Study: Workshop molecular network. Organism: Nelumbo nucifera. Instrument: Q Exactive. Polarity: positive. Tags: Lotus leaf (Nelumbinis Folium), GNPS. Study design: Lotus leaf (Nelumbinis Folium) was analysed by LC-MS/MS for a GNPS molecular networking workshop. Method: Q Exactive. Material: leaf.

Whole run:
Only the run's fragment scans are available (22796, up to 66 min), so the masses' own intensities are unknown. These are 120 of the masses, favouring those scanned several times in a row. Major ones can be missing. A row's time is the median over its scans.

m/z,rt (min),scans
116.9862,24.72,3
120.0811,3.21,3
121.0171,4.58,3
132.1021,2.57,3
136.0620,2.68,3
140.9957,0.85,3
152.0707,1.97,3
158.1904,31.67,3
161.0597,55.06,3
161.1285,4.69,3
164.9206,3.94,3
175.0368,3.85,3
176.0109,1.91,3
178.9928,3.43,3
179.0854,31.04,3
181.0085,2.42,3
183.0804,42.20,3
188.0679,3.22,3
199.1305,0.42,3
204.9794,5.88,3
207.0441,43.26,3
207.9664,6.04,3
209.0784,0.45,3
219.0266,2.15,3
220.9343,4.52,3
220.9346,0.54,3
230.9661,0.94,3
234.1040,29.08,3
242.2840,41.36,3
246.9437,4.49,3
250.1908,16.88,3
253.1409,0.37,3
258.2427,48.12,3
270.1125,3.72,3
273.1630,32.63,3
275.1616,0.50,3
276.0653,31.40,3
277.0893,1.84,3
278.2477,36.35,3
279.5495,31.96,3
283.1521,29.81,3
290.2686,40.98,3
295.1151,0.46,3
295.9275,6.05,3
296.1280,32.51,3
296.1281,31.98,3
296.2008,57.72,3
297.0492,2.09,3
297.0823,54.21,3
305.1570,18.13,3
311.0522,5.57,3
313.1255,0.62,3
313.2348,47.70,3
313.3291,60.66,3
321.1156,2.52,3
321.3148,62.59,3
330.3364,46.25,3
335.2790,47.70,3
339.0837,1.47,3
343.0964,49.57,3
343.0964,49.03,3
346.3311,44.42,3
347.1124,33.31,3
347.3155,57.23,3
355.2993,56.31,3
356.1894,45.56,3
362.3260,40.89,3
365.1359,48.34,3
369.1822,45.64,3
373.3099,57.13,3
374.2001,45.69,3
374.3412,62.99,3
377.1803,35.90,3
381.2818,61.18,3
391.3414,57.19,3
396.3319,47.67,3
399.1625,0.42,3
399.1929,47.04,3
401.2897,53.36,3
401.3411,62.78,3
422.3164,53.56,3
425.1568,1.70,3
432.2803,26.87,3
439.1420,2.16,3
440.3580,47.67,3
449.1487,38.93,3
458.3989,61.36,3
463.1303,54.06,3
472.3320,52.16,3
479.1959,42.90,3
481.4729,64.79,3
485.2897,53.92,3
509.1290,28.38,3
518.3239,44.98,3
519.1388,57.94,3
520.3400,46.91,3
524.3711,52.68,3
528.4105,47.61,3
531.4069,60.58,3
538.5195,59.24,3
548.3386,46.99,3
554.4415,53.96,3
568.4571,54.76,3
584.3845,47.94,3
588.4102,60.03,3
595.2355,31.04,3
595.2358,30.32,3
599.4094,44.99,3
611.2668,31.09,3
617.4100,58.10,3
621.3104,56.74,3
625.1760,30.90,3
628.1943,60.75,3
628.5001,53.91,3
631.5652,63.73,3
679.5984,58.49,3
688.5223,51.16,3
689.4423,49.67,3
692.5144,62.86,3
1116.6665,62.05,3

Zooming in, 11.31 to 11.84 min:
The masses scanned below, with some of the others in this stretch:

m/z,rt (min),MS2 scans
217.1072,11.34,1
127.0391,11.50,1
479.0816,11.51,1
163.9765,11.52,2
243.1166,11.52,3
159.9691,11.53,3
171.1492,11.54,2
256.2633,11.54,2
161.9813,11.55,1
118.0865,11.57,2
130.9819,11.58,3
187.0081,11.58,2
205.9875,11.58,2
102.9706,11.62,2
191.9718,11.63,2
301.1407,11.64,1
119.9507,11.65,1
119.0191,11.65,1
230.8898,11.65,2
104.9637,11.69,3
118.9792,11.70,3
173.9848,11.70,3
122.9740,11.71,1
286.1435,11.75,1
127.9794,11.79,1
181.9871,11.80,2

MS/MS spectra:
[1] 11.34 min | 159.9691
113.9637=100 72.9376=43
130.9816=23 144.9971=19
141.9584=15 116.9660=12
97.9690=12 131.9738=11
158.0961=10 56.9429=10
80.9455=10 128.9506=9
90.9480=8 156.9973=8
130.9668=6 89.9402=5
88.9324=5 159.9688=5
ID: Likely inorganic or metal-containing ion. Estimated probability 0.80.

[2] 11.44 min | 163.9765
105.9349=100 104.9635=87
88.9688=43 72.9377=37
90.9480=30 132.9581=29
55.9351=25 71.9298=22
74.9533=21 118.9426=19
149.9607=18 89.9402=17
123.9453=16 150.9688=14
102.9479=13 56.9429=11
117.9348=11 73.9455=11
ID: Likely inorganic or metal-containing ion. Estimated probability 0.80.

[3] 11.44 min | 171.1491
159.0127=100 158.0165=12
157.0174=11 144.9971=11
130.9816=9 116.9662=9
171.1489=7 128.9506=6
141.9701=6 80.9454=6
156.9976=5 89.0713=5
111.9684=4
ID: Best ion formula, uncertain: C9H19N2O+. The call may need more than this one scan. Some main peaks are unassigned, so the spectrum may be mixed.

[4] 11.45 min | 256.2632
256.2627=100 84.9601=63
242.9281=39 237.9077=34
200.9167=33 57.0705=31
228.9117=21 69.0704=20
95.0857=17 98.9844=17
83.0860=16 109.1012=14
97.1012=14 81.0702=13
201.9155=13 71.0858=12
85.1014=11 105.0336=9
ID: Assigned product ions: 95.0857 C7H11+, 69.0704 C5H9+, 57.0705 C4H9+. Best ion formula, uncertain: C16H34NO+.

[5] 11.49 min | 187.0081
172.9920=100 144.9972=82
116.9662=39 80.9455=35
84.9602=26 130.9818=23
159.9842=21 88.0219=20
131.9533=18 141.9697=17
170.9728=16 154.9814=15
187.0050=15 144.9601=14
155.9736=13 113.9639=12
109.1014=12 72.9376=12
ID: Likely inorganic or metal-containing ion. Estimated probability 0.80.

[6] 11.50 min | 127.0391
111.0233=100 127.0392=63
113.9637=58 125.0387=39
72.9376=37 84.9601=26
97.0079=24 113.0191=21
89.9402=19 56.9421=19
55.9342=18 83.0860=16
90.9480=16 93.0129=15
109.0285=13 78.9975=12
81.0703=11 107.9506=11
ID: Losses from the precursor: H2O to 109.0285. Best ion formula, uncertain: C6H7O3+. The call may need more than this one scan. Some main peaks are unassigned, so the spectrum may be mixed.

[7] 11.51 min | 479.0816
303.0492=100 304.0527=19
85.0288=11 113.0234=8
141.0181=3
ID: Losses from the precursor: C6H8O6 to 303.0492. Assigned product ions: 113.0234 C5H5O3+, 85.0288 C4H5O2+. The ion is C21H19O13+.

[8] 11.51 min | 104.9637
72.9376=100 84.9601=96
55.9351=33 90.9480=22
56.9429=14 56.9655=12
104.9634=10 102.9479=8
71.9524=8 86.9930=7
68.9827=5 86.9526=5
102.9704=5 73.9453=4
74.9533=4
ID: Likely inorganic or metal-containing ion. Estimated probability 0.80.

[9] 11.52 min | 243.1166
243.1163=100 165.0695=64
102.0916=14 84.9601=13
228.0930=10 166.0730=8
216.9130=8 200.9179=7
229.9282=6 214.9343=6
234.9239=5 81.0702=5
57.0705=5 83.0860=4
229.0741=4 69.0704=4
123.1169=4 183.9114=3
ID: Losses from the precursor: C6H6 to 165.0695. [M+H-H2O]+ of C19H16O; best candidate, uncertain: Triphenylmethanol, OC(c1ccccc1)(c1ccccc1)c1ccccc1. Estimated probability 0.56.
Ranked candidates:
  0.56 Triphenylmethanol, OC(c1ccccc1)(c1ccccc1)c1ccccc1 as [M+H-H2O]+
  0.03 9-phenyl-9H-fluorene, c1ccc(C2c3ccccc3-c3ccccc32)cc1 as [M+H]+
  0.41 something else

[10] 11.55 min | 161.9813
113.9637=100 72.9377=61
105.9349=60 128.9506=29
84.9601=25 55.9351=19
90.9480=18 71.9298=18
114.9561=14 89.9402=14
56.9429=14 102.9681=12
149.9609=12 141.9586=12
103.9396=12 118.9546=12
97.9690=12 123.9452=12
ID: Likely inorganic or metal-containing ion. Estimated probability 0.80.

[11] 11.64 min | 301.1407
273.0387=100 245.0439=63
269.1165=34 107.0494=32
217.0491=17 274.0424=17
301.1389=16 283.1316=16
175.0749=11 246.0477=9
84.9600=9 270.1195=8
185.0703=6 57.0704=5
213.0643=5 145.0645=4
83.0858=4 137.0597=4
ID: Losses from the precursor: H2O to 283.1316. The ion is C16H22NaO4+. Another ion of the same compound would help confirm this.

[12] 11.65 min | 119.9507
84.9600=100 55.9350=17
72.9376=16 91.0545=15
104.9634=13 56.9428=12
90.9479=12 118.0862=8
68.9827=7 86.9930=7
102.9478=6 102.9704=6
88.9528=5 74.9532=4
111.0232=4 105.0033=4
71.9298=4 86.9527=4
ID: Likely inorganic or metal-containing ion. Estimated probability 0.80.

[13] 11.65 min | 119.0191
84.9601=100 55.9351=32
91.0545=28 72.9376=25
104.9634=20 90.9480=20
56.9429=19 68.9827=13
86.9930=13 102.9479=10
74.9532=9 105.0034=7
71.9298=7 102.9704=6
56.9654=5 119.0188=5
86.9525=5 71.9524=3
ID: Likely inorganic or metal-containing ion. Estimated probability 0.80.

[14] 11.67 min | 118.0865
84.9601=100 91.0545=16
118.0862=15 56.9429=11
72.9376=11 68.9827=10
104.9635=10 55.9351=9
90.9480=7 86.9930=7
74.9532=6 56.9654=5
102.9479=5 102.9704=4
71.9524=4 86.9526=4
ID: Best ion formula, uncertain: C5H12NO2+. The call may need more than this one scan. Some main peaks are unassigned, so the spectrum may be mixed.

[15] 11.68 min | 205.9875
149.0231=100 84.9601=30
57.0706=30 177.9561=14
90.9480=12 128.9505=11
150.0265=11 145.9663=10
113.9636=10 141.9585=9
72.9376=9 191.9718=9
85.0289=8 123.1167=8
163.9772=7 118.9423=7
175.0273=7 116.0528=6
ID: Losses from the precursor: C2H4 to 177.9561, C2H4O2 to 145.9663. Low-mass fragments fit 85.0289 C4H5O2+. No formula scored well. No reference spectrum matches.

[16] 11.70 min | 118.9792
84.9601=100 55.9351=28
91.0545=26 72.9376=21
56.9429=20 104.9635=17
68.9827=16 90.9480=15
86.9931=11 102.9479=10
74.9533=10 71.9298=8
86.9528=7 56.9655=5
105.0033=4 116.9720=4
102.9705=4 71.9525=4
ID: Likely inorganic or metal-containing ion. Estimated probability 0.80.

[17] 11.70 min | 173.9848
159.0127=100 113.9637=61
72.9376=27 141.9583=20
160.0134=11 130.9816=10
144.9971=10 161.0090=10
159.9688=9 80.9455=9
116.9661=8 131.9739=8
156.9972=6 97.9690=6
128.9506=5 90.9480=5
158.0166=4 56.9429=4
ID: Likely inorganic or metal-containing ion. Estimated probability 0.80.

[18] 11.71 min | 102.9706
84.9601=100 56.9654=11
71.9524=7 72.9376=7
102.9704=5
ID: Likely inorganic or metal-containing ion. Estimated probability 0.80.

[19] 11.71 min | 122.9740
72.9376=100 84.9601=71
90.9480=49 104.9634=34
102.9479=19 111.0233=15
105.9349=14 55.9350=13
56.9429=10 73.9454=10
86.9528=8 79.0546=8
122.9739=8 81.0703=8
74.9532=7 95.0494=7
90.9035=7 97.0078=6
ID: Likely inorganic or metal-containing ion. Estimated probability 0.80.

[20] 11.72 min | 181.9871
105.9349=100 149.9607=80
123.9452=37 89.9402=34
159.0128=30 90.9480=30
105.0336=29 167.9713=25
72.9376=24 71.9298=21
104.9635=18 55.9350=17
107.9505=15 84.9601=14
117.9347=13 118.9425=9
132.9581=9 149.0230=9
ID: Likely inorganic or metal-containing ion. Estimated probability 0.80.

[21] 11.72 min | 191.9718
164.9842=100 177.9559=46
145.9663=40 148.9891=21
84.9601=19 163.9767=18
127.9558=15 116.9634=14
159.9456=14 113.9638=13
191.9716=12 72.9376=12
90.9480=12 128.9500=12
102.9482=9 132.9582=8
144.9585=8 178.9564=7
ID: Likely inorganic or metal-containing ion. Estimated probability 0.80.

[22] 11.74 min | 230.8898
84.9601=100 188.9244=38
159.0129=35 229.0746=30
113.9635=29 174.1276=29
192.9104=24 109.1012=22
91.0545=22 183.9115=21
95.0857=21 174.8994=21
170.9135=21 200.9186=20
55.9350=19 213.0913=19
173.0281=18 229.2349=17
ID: No formula scored well. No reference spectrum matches.

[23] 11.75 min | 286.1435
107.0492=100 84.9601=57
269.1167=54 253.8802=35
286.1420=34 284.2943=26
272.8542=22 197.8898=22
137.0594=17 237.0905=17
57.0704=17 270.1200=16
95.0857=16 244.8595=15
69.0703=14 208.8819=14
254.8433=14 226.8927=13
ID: Losses from the precursor: NH3 to 269.1167. Low-mass fragments fit 107.0492 C7H7O+, 95.0857 C7H11+, 69.0703 C5H9+, 57.0704 C4H9+. No formula scored well. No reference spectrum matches.

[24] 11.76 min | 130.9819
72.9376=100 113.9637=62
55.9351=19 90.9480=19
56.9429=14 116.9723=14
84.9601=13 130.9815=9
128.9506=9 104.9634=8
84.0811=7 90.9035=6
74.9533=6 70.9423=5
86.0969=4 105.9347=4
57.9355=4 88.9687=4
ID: Likely inorganic or metal-containing ion. Estimated probability 0.80.

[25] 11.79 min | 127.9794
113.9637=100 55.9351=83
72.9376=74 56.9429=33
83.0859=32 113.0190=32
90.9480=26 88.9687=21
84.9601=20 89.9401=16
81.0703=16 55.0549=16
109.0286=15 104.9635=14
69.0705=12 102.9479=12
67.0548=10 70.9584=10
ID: Likely iron adduct ion: FeC3H6NO+. Estimated probability 0.97.

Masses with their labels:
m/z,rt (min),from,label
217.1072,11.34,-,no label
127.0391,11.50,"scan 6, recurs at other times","tentatively C6H7O3+ (the spectrum may be mixed) (perhaps background, or a peak's tail)"
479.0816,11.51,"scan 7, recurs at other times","probably C21H19O13+ (perhaps background, or a peak's tail)"
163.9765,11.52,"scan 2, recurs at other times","probably an inorganic or metal-containing ion (perhaps background, or a peak's tail)"
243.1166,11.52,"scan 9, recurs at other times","tentatively Triphenylmethanol, C19H16O [M+H-H2O]+ (perhaps background, or a peak's tail)"
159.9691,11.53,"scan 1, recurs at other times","probably an inorganic or metal-containing ion (perhaps background, or a peak's tail)"
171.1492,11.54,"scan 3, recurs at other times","tentatively C9H19N2O+ (the spectrum may be mixed) (perhaps background, or a peak's tail)"
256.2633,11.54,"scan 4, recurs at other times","tentatively C16H34NO+ (perhaps background, or a peak's tail)"
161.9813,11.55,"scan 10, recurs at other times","probably an inorganic or metal-containing ion (perhaps background, or a peak's tail)"
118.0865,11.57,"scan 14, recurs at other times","tentatively C5H12NO2+ (the spectrum may be mixed) (perhaps background, or a peak's tail)"
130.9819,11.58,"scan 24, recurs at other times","probably an inorganic or metal-containing ion (perhaps background, or a peak's tail)"
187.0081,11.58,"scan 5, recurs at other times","probably an inorganic or metal-containing ion (perhaps background, or a peak's tail)"
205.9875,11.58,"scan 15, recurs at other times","no label (perhaps background, or a peak's tail)"
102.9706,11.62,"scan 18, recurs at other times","probably an inorganic or metal-containing ion (perhaps background, or a peak's tail)"
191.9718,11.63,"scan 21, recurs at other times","probably an inorganic or metal-containing ion (perhaps background, or a peak's tail)"
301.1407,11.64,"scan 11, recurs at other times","probably C16H22NaO4+ (perhaps background, or a peak's tail)"
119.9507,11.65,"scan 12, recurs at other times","probably an inorganic or metal-containing ion (perhaps background, or a peak's tail)"
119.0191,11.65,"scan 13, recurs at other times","probably an inorganic or metal-containing ion (perhaps background, or a peak's tail)"
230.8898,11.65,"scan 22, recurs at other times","no label (perhaps background, or a peak's tail)"
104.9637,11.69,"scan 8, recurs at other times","probably an inorganic or metal-containing ion (perhaps background, or a peak's tail)"
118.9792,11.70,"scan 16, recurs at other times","probably an inorganic or metal-containing ion (perhaps background, or a peak's tail)"
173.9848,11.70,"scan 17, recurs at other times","probably an inorganic or metal-containing ion (perhaps background, or a peak's tail)"
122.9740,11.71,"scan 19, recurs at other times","probably an inorganic or metal-containing ion (perhaps background, or a peak's tail)"
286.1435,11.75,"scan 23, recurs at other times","no label (perhaps background, or a peak's tail)"
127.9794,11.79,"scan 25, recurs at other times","probably an iron adduct ion (perhaps background, or a peak's tail)"
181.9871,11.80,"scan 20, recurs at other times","probably an inorganic or metal-containing ion (perhaps background, or a peak's tail)"